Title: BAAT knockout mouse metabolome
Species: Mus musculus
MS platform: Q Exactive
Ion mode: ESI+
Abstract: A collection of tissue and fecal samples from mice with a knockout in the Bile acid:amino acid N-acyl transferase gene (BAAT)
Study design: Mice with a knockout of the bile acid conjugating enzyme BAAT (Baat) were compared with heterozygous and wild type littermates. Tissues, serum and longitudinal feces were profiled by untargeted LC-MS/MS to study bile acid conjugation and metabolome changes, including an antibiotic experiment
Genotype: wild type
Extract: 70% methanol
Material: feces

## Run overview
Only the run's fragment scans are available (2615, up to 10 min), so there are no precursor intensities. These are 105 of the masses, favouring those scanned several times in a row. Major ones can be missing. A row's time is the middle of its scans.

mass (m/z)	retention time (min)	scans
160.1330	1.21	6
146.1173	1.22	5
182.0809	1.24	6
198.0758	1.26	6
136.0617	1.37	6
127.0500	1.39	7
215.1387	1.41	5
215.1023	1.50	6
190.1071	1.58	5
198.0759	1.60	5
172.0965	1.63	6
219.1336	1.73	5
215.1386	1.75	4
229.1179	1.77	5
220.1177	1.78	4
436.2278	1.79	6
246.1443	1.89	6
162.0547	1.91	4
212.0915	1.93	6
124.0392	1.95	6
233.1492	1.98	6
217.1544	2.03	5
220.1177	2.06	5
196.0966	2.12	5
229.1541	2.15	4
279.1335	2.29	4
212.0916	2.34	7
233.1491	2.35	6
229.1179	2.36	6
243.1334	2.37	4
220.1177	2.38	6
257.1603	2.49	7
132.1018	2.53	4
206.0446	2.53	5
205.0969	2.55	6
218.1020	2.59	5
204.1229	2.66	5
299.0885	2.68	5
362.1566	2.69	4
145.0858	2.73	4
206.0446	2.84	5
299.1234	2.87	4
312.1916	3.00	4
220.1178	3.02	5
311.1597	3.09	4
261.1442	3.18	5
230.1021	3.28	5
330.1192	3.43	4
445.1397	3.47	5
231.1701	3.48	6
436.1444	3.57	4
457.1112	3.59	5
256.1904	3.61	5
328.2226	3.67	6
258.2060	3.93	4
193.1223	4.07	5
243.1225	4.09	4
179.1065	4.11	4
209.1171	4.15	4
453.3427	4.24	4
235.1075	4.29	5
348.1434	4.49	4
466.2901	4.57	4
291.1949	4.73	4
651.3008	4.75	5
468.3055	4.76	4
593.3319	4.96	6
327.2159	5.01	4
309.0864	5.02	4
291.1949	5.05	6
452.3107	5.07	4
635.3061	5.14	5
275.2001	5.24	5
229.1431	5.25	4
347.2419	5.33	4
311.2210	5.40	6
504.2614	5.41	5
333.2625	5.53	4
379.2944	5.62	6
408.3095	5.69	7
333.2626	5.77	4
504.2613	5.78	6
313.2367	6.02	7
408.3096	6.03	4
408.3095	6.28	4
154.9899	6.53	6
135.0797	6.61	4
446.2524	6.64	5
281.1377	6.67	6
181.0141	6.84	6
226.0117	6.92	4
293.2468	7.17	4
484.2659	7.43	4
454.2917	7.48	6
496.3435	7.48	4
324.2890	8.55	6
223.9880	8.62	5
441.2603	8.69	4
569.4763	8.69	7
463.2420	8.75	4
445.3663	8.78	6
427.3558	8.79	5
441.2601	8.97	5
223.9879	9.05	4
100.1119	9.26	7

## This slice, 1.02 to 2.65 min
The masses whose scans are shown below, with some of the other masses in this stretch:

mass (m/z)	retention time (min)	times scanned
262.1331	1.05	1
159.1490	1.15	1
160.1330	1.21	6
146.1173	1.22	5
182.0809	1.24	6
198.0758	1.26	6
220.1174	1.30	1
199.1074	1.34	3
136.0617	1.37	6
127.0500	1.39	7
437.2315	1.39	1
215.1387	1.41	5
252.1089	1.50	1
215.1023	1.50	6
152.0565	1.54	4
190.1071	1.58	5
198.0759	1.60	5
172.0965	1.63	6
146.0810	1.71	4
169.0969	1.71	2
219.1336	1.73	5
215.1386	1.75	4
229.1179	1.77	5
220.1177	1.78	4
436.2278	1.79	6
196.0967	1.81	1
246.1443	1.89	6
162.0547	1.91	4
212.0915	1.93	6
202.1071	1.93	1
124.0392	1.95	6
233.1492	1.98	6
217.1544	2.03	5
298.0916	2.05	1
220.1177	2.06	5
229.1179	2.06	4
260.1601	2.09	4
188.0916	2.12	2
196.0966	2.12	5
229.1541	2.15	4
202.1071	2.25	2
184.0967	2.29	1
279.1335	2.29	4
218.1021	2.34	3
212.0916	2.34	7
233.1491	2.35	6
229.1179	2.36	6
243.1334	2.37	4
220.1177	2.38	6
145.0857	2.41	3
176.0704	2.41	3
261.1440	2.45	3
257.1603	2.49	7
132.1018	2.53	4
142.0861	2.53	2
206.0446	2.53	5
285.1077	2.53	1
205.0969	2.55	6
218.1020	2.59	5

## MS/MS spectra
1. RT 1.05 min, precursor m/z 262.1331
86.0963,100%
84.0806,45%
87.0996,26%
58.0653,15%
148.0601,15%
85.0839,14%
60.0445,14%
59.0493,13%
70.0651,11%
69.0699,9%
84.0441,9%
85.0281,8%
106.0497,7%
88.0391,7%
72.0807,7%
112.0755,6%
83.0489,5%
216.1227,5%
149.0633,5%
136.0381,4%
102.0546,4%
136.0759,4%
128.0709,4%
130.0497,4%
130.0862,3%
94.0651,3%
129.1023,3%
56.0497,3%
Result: By mass alone: 112.0755 C6H10NO+, 88.0391 C3H6NO2+, 86.0963 C5H12N+, 85.0281 C4H5O2+, 84.0806 C5H10N+, 84.0441 C4H6NO+, 83.0489 C5H7O+, 72.0807 C4H10N+, 70.0651 C4H8N+, 69.0699 C5H9+, 60.0445 C2H6NO+, 59.0493 C3H7O+, 58.0653 C3H8N+. Often a marker: 86.0963 (leucine or isoleucine immonium), 84.0806 (lysine or pipecolate immonium); isomers are possible.

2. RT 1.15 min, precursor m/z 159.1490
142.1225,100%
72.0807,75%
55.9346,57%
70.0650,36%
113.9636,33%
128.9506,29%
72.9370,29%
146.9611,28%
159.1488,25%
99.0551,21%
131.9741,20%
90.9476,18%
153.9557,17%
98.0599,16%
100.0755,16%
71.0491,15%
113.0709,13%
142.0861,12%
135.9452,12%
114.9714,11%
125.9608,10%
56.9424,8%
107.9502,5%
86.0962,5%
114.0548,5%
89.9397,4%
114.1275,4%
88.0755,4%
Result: Ion C8H19N2O+, likely [M+H]+ of C8H18N2O; structure open. Some main peaks are unassigned, so the spectrum may be mixed.

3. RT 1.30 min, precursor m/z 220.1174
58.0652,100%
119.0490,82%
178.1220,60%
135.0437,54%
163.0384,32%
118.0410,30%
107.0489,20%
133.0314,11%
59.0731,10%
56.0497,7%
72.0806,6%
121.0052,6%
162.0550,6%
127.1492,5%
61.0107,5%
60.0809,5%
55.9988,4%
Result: Ion C9H18NO5+, likely [M+H]+ of C9H17NO5; structure open. Likely class: Carboxylic acids and derivatives. A better scan would help confirm this.
Assigned peaks:
  56.0497 C3H6N+ (C6H12O5 lost)
  58.0652 C3H8N+ (C6H10O5 lost)
  60.0809 C3H10N+ (C6H8O5 lost)
  72.0806 C4H10N+ (C5H8O5 lost)
  107.0489 C7H7O+
  118.0410 C8H6O+•
  119.0490 C8H7O+
  135.0437 C8H7O2+

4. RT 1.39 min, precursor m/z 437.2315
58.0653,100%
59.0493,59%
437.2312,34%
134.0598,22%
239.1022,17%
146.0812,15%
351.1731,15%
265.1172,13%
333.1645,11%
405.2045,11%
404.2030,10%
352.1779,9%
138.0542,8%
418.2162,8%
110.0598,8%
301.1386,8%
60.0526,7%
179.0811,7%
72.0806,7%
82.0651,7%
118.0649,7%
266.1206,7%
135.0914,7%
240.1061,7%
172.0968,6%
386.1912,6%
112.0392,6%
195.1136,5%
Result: Neutral losses: CH4O to 405.2045. By mass alone: 172.0968 C8H14NO3+, 146.0812 C6H12NO3+, 135.0914 C8H11N2+, 118.0649 C8H8N+, 112.0392 C5H6NO2+, 110.0598 C6H8NO+, 82.0651 C5H8N+, 72.0806 C4H10N+, 59.0493 C3H7O+, 58.0653 C3H8N+.

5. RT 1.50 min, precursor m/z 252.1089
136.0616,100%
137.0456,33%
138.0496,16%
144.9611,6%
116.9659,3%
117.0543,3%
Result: [M+H]+ of C10H13N5O3; best candidate, uncertain: Deoxyadenosine, Nc1ncnc2c1ncn2C1CC(O)C(CO)O1.
Assigned peaks:
  136.0616 C5H6N5+ (C5H8O3 lost)
  137.0456 C5H5N4O+ (C5H9NO2 lost)
Structure candidates for C10H13N5O3 [M+H]+, most likely first:
  Deoxyadenosine, Nc1ncnc2c1ncn2C1CC(O)C(CO)O1: 0.59
  5'-deoxyadenosine, CC1OC(n2cnc3c(N)ncnc32)C(O)C1O: 0.04
  cordycepin, Nc1ncnc2c1ncn2C1OC(CO)CC1O: 0.04
  none of these: 0.33

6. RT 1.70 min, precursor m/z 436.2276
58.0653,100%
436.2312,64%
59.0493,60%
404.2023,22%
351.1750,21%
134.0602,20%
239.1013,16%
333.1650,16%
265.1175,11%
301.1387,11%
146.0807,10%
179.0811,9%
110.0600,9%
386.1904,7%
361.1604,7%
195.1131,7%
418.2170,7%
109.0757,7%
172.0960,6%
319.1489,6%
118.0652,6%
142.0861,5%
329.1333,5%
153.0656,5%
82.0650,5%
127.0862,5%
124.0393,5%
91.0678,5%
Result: Ranked ion formulas (unconfirmed): C18H34N3O9+ 0.30. Neutral losses: CH4O to 404.2023. By mass alone: 153.0656 C7H9N2O2+, 146.0807 C6H12NO3+, 142.0861 C7H12NO2+, 118.0652 C8H8N+, 110.0600 C6H8NO+, 109.0757 C6H9N2+, 82.0650 C5H8N+, 59.0493 C3H7O+, 58.0653 C3H8N+.

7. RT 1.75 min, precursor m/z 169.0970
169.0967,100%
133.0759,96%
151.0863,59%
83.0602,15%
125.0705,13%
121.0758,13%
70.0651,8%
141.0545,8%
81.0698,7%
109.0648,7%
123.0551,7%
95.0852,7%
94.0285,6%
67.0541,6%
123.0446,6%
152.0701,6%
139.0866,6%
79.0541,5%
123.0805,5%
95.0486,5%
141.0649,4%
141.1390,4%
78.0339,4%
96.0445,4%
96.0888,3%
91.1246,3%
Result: Ion formula C8H13N2O2+; adduct and structure open.
Assigned peaks:
  67.0541 C5H7+ (C3H6N2O2 lost)
  70.0651 C4H8N+ (C4H5NO2 lost)
  78.0339 C5H4N+ (C3H9NO2 lost)
  79.0541 C6H7+ (C2H6N2O2 lost)
  81.0698 C6H9+ (C2H4N2O2 lost)
  83.0602 C4H7N2+ (C4H6O2 lost)
  94.0285 C5H4NO+ (C3H9NO lost)
  95.0486 C6H7O+ (C2H6N2O lost)
  95.0852 C7H11+ (CH2N2O2 lost)
  109.0648 C7H9O+ (CH4N2O lost)
  121.0758 C7H9N2+ (CH4O2 lost)
  123.0446 C7H7O2+ (CH6N2 lost)
  123.0551 C6H7N2O+ (C2H6O lost)
  125.0705 C6H9N2O+ (C2H4O lost)
  133.0759 C8H9N2+ (2 H2O lost)
  139.0866 C7H11N2O+ (CH2O lost)
  141.0649 C6H9N2O2+ (C2H4 lost)
  151.0863 C8H11N2O+ (H2O lost)
  152.0701 C8H10NO2+ (NH3 lost)
  169.0967 precursor

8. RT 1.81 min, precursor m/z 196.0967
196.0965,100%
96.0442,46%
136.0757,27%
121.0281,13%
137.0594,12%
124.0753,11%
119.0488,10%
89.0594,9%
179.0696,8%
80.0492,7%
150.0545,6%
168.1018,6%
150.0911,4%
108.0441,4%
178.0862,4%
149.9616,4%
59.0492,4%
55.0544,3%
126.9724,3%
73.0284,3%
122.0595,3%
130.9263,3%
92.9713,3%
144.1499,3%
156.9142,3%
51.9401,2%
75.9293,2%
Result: Ion formula C10H14NO3+; adduct and structure open.
Assigned peaks:
  55.0544 C4H7+ (C6H7NO3 lost)
  59.0492 C3H7O+ (C7H7NO2 lost)
  73.0284 C3H5O2+ (C7H9NO lost)
  80.0492 C5H6N+ (C5H8O3 lost)
  89.0594 C4H9O2+ (C6H5NO lost)
  96.0442 C5H6NO+ (C5H8O2 lost)
  108.0441 C6H6NO+ (C4H8O2 lost)
  119.0488 C8H7O+ (C2H7NO2 lost)
  121.0281 C7H5O2+ (C3H9NO lost)
  122.0595 C7H8NO+ (C3H6O2 lost)
  124.0753 C7H10NO+ (C3H4O2 lost)
  136.0757 C8H10NO+ (C2H4O2 lost)
  137.0594 C8H9O2+ (C2H5NO lost)
  150.0545 C8H8NO2+ (C2H6O lost)
  150.0911 C9H12NO+ (CH2O2 lost)
  168.1018 C9H14NO2+ (CO lost)
  178.0862 C10H12NO2+ (H2O lost)
  179.0696 C10H11O3+ (NH3 lost)
  196.0965 precursor

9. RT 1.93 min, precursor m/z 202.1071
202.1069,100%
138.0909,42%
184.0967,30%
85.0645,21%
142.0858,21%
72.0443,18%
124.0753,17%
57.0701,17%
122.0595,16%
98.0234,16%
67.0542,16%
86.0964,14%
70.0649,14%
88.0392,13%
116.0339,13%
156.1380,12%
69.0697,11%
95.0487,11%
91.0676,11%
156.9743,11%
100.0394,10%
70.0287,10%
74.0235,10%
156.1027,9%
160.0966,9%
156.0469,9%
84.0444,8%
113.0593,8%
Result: Ion formula C9H16NO4+; adduct and structure open.
Assigned peaks:
  57.0701 C4H9+ (C5H7NO4 lost)
  67.0542 C5H7+ (C4H9NO4 lost)
  69.0697 C5H9+ (C4H7NO4 lost)
  70.0287 C3H4NO+ (C6H12O3 lost)
  70.0649 C4H8N+ (C5H8O4 lost)
  72.0443 C3H6NO+ (C6H10O3 lost)
  74.0235 C2H4NO2+ (C7H12O2 lost)
  84.0444 C4H6NO+ (C5H10O3 lost)
  85.0645 C5H9O+ (C4H7NO3 lost)
  86.0964 C5H12N+ (C4H4O4 lost)
  88.0392 C3H6NO2+ (C6H10O2 lost)
  95.0487 C6H7O+ (C3H9NO3 lost)
  98.0234 C4H4NO2+ (C5H12O2 lost)
  100.0394 C4H6NO2+ (C5H10O2 lost)
  113.0593 C6H9O2+ (C3H7NO2 lost)
  116.0339 C4H6NO3+ (C5H10O lost)
  122.0595 C7H8NO+
  124.0753 C7H10NO+ (C2H6O3 lost)
  138.0909 C8H12NO+ (CH2O2 + H2O lost)
  142.0858 C7H12NO2+ (C2H4O2 lost)
  160.0966 C7H14NO3+ (C2H2O lost)
  184.0967 C9H14NO3+ (H2O lost)
  202.1069 precursor

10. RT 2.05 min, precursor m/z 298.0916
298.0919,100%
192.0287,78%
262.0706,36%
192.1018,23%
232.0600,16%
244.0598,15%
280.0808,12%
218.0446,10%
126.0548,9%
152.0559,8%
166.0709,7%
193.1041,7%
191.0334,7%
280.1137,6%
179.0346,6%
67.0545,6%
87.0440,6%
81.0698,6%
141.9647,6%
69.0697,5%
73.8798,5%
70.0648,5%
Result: Ion formula probably C13H16NO7+.
Assigned peaks:
  67.0545 C5H7+
  69.0697 C5H9+
  70.0648 C4H8N+
  81.0698 C6H9+
  87.0440 C4H7O2+
  126.0548 C6H8NO2+ (C7H8O5 lost)
  152.0559 C4H10NO5+ (C9H6O2 lost)
  166.0709 C5H12NO5+ (C8H4O2 lost)
  191.0334 C10H7O4+ (C3H9NO3 lost)
  192.0287 C9H6NO4+ (C4H10O3 lost)
  192.1018 C11H14NO2+ (C2H2O5 lost)
  218.0446 C11H8NO4+
  232.0600 C12H10NO4+
  244.0598 C13H10NO4+ (3 H2O lost)
  262.0706 C13H12NO5+ (2 H2O lost)
  280.0808 C13H14NO6+ (H2O lost)
  298.0919 precursor

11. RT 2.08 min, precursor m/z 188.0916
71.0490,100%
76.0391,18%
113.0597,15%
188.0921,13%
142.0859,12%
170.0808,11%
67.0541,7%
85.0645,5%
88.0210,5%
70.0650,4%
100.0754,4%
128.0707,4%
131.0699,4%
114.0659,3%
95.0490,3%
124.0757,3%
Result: Ion formula C8H14NO4+; adduct and structure open. Likely class: Carboxylic acids and derivatives.
Assigned peaks:
  67.0541 C5H7+ (C3H7NO4 lost)
  70.0650 C4H8N+ (C4H6O4 lost)
  71.0490 C4H7O+ (C4H7NO3 lost)
  76.0391 C2H6NO2+ (C6H8O2 lost)
  85.0645 C5H9O+ (C3H5NO3 lost)
  100.0754 C5H10NO+ (C3H4O3 lost)
  113.0597 C6H9O2+ (C2H5NO2 lost)
  142.0859 C7H12NO2+ (CH2O2 lost)
  170.0808 C8H12NO3+ (H2O lost)
  188.0921 precursor
Structure candidates for C8H13NO4 [M+H]+, most likely first:
  CCCC(=O)CC(=O)NCC(=O)O (in silico): 0.08
  2-[[2-(oxolan-2-yl)acetyl]amino]acetic acid, O=C(O)CNC(=O)CC1CCCO1: 0.07
  none of these: 0.85

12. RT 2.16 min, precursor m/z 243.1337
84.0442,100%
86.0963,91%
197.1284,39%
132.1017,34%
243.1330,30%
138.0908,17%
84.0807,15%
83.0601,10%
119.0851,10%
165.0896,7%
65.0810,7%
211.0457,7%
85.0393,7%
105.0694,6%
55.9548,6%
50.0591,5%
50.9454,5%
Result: Level 3: related to the [M+H]+ ion of Pyroglutamylvaline, CC(C)C(NC(=O)C1CCC(=O)N1)C(=O)O, with +CH2 (+14.0157 Da). 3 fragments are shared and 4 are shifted. Formula C11H18N2O4, [M+H]+. Most simply one more CH2 (methylated form or homolog), position undetermined. The scaffold is a hypothesis.
Assigned peaks:
  84.0442 C4H6NO+ (C7H13NO3 lost)
  84.0807 C5H10N+ (C6H9NO4 lost)
  86.0963 C5H12N+ (C6H7NO4 lost)
  119.0851 C9H11+ (C2H8N2O4 lost)
  132.1017 C6H14NO2+ (C5H5NO2 lost)
  138.0908 C8H12NO+ (C3H7NO3 lost)
  197.1284 C10H17N2O2+ (CH2O2 lost)
  243.1330 precursor

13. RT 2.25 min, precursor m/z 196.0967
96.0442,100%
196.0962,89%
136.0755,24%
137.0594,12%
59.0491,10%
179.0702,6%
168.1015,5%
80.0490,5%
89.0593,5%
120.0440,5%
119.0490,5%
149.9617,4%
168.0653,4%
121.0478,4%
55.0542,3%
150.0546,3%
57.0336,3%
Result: Ion formula C10H14NO3+; adduct and structure open.
Assigned peaks:
  59.0491 C3H7O+ (C7H7NO2 lost)
  80.0490 C5H6N+ (C5H8O3 lost)
  89.0593 C4H9O2+ (C6H5NO lost)
  96.0442 C5H6NO+ (C5H8O2 lost)
  119.0490 C8H7O+ (C2H7NO2 lost)
  120.0440 C7H6NO+ (C3H8O2 lost)
  136.0755 C8H10NO+ (C2H4O2 lost)
  137.0594 C8H9O2+ (C2H5NO lost)
  168.1015 C9H14NO2+ (CO lost)
  179.0702 C10H11O3+ (NH3 lost)
  196.0962 precursor

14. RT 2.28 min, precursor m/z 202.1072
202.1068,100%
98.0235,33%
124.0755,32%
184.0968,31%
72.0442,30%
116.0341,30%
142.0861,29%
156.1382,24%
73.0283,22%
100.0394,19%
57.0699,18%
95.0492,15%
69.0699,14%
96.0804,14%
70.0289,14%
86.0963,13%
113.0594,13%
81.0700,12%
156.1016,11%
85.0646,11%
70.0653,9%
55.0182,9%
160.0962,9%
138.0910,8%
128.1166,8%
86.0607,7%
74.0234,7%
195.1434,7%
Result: Ion formula C9H16NO4+; adduct and structure open. Likely class: Organooxygen compounds.
Assigned peaks:
  55.0182 C3H3O+ (C6H13NO3 lost)
  57.0699 C4H9+ (C5H7NO4 lost)
  69.0699 C5H9+ (C4H7NO4 lost)
  70.0289 C3H4NO+ (C6H12O3 lost)
  70.0653 C4H8N+ (C5H8O4 lost)
  72.0442 C3H6NO+ (C6H10O3 lost)
  73.0283 C3H5O2+ (C6H11NO2 lost)
  74.0234 C2H4NO2+ (C7H12O2 lost)
  81.0700 C6H9+ (C3H7NO4 lost)
  85.0646 C5H9O+ (C4H7NO3 lost)
  86.0607 C4H8NO+ (C5H8O3 lost)
  86.0963 C5H12N+ (C4H4O4 lost)
  95.0492 C6H7O+ (C3H9NO3 lost)
  96.0804 C6H10N+ (C3H6O4 lost)
  98.0235 C4H4NO2+ (C5H12O2 lost)
  100.0394 C4H6NO2+ (C5H10O2 lost)
  113.0594 C6H9O2+ (C3H7NO2 lost)
  116.0341 C4H6NO3+ (C5H10O lost)
  124.0755 C7H10NO+ (C2H6O3 lost)
  138.0910 C8H12NO+ (CH2O2 + H2O lost)
  142.0861 C7H12NO2+ (C2H4O2 lost)
  156.1016 C8H14NO2+ (CH2O2 lost)
  160.0962 C7H14NO3+ (C2H2O lost)
  184.0968 C9H14NO3+ (H2O lost)
  202.1068 precursor

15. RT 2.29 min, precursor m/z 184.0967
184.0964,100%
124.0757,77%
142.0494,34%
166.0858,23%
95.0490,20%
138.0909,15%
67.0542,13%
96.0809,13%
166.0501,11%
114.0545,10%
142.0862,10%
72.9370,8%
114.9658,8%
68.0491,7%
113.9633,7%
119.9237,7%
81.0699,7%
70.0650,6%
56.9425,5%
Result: Ion formula C9H14NO3+; adduct and structure open.
Assigned peaks:
  67.0542 C5H7+ (C4H7NO3 lost)
  68.0491 C4H6N+ (C5H8O3 lost)
  70.0650 C4H8N+ (C5H6O3 lost)
  81.0699 C6H9+ (C3H5NO3 lost)
  95.0490 C6H7O+ (C3H7NO2 lost)
  96.0809 C6H10N+ (C3H4O3 lost)
  114.0545 C5H8NO2+ (C4H6O lost)
  124.0757 C7H10NO+ (C2H4O2 lost)
  138.0909 C8H12NO+ (CH2O2 lost)
  142.0494 C6H8NO3+ (C3H6 lost)
  142.0862 C7H12NO2+ (C2H2O lost)
  166.0858 C9H12NO2+ (H2O lost)
  184.0964 precursor

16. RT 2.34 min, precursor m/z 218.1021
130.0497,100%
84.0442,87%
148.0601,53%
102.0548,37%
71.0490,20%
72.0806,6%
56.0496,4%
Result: Ion C9H16NO5+, likely [M+H]+ of C9H15NO5; structure open. Likely class: Carboxylic acids and derivatives.
Assigned peaks:
  56.0496 C3H6N+ (C6H10O5 lost)
  71.0490 C4H7O+ (C5H9NO4 lost)
  72.0806 C4H10N+ (C5H6O5 lost)
  84.0442 C4H6NO+ (C5H10O4 lost)
  102.0548 C4H8NO2+ (C5H8O3 lost)
  130.0497 C5H8NO3+ (C4H8O2 lost)
  148.0601 C5H10NO4+ (C4H6O lost)
Structure candidates for C9H15NO5 [M+H]+, most likely first:
  2-(butanoylamino)pentanedioic acid, CCCC(=O)NC(CCC(=O)O)C(=O)O: 0.44
  none of these: 0.56

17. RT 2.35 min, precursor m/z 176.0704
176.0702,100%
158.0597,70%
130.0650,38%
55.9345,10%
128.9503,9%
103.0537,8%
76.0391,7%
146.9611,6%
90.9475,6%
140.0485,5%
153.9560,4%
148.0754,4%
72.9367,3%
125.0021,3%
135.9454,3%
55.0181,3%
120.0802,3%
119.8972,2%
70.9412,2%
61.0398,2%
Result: Ion C10H10NO2+, likely [M+H]+ of C10H9NO2; structure open. Likely class: Quinolines and derivatives.
Assigned peaks:
  55.0181 C3H3O+ (C7H7NO lost)
  76.0391 C2H6NO2+ (C8H4 lost)
  103.0537 C8H7+ (C2H3NO2 lost)
  130.0650 C9H8N+ (CH2O2 lost)
  140.0485 C10H6N+ (2 H2O lost)
  148.0754 C9H10NO+ (CO lost)
  158.0597 C10H8NO+ (H2O lost)
  176.0702 precursor
Structure candidates for C10H9NO2 [M+H]+, most likely first:
  7-hydroxy-4-methyl-1H-quinolin-2-one, Cc1cc(=O)[nH]c2cc(O)ccc12: 0.19
  3-methyl-quinolin-2,8-diol, Cc1cc2cccc(O)c2nc1O: 0.06
  none of these: 0.75

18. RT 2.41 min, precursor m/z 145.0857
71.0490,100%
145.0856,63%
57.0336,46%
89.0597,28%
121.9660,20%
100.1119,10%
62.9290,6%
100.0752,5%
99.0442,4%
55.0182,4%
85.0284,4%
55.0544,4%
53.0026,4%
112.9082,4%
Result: Ion formula C7H13O3+; adduct and structure open.
Assigned peaks:
  55.0182 C3H3O+ (C4H10O2 lost)
  57.0336 C3H5O+ (C4H8O2 lost)
  71.0490 C4H7O+ (C3H6O2 lost)
  89.0597 C4H9O2+ (C3H4O lost)
  99.0442 C5H7O2+ (C2H6O lost)
  145.0856 precursor

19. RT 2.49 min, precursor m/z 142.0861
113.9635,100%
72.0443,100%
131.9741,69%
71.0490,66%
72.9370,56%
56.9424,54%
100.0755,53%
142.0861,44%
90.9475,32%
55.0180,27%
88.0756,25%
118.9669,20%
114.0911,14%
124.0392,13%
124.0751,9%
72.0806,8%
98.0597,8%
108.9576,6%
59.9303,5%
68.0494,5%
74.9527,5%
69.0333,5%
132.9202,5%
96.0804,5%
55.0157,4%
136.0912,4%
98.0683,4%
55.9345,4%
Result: Ion formula C7H12NO2+; adduct and structure open.

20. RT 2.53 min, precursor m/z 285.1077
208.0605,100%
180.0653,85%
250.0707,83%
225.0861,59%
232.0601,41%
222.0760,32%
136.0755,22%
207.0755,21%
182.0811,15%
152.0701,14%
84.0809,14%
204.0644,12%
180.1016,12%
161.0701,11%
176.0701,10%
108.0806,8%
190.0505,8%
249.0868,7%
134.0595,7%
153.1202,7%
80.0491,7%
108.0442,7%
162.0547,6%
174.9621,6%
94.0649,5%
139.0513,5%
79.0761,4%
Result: Ion formula C12H17N2O6+; adduct and structure open.
Assigned peaks:
  80.0491 C5H6N+
  84.0809 C5H10N+
  94.0649 C6H8N+ (C6H9NO6 lost)
  108.0442 C6H6NO+ (C6H11NO5 lost)
  108.0806 C7H10N+ (C5H7NO6 lost)
  134.0595 C8H8NO+ (C4H9NO5 lost)
  136.0755 C8H10NO+ (C4H7NO5 lost)
  152.0701 C8H10NO2+ (C4H7NO4 lost)
  161.0701 C9H9N2O+ (C3H8O5 lost)
  162.0547 C9H8NO2+ (C3H9NO4 lost)
  176.0701 C10H10NO2+ (C2H7NO4 lost)
  180.0653 C9H10NO3+ (C3H7NO3 lost)
  180.1016 C10H14NO2+ (C2H3NO4 lost)
  182.0811 C9H12NO3+ (C3H5NO3 lost)
  190.0505 C10H8NO3+
  204.0644 C11H10NO3+
  207.0755 C10H11N2O3+ (C2H6O3 lost)
  208.0605 C10H10NO4+ (C2H7NO2 lost)
  222.0760 C11H12NO4+ (CH5NO2 lost)
  225.0861 C10H13N2O4+ (C2H4O2 lost)
  232.0601 C12H10NO4+ (2 H2O + NH3 lost)
  249.0868 C12H13N2O4+ (2 H2O lost)
  250.0707 C12H12NO5+ (H2O + NH3 lost)

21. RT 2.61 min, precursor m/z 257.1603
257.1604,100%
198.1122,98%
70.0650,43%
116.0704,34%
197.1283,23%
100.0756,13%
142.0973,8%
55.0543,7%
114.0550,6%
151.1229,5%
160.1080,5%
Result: Ion C11H21N4O3+, likely [M+H]+ of C11H20N4O3; structure open. Likely class: Carboxylic acids and derivatives.
Assigned peaks:
  55.0543 C4H7+
  70.0650 C4H8N+ (C7H13N3O3 lost)
  100.0756 C5H10NO+ (C6H11N3O2 lost)
  114.0550 C5H8NO2+ (C6H13N3O lost)
  116.0704 C5H10NO2+ (C6H11N3O lost)
  142.0973 C6H12N3O+ (C5H9NO2 lost)
  151.1229 C9H15N2+ (C2H6N2O3 lost)
  160.1080 C6H14N3O2+ (C5H7NO lost)
  197.1283 C10H17N2O2+ (CH4N2O lost)
  198.1122 C10H16NO3+ (CH5N3 lost)
  257.1604 precursor
Structure candidates for C11H20N4O3 [M+H]+, most likely first:
  N=C(N)NCCCCC(=O)N1CCCC1C(=O)O (in silico): 0.20
  none of these: 0.80

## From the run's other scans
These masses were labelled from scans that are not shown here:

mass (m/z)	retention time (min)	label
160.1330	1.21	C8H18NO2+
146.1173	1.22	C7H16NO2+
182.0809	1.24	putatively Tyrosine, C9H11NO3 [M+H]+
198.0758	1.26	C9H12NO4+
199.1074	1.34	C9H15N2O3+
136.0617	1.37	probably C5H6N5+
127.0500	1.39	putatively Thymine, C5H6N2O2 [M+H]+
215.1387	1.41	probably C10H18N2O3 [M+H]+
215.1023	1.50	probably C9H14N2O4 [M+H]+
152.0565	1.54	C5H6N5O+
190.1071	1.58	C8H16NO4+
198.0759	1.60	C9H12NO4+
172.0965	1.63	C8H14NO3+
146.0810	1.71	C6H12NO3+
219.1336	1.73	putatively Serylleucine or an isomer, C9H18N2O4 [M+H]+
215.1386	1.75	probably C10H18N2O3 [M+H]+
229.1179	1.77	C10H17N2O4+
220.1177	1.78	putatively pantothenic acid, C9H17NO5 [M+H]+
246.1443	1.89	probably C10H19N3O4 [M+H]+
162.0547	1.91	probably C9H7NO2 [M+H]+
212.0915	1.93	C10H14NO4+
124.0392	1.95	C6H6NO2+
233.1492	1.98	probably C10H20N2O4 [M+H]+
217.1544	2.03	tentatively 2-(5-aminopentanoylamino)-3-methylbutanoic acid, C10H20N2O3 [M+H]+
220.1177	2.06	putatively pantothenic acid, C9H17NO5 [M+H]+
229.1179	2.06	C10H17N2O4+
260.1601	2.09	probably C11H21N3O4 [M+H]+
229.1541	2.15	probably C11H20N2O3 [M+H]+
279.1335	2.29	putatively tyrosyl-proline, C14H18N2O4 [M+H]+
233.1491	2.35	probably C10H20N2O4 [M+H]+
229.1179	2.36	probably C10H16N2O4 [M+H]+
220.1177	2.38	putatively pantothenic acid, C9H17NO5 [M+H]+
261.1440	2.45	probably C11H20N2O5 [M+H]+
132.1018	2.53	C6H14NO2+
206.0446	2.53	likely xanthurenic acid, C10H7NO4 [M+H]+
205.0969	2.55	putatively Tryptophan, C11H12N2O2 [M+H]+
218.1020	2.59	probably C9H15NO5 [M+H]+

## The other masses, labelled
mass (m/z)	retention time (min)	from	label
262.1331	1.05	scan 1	unknown
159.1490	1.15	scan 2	probably C8H18N2O [M+H]+ (the spectrum may be mixed)
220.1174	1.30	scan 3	probably C9H17NO5 [M+H]+
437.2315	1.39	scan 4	unknown
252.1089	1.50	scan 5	tentatively Deoxyadenosine, C10H13N5O3 [M+H]+
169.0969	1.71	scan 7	C8H13N2O2+
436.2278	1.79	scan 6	unknown
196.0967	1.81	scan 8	C10H14NO3+
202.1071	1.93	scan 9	C9H16NO4+
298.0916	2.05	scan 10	tentatively C13H16NO7+
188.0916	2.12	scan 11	C8H14NO4+
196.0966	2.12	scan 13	C10H14NO3+
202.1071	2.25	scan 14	C9H16NO4+
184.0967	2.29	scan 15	C9H14NO3+
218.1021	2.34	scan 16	probably C9H15NO5 [M+H]+
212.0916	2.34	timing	probably [M+H-NH3]+ of the molecule that gives 229.1179 (C10H16N2O4)
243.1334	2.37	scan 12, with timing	probably [M+H-H2O]+ of the molecule that gives 261.1440 (C11H20N2O5)
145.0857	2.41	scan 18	C7H13O3+
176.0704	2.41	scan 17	probably C10H9NO2 [M+H]+
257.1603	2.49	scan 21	probably C11H20N4O3 [M+H]+
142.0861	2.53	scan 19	probably C7H12NO2+
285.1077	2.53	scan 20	C12H17N2O6+

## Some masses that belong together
- At 2.36 min, 2 masses probably come from one molecule, C10H16N2O4: 229.1179 [M+H]+ and 212.0916 [M+H-NH3]+.
- At 2.45 min, 2 masses probably come from one molecule, C11H20N2O5: 261.1440 [M+H]+ and 243.1334 [M+H-H2O]+.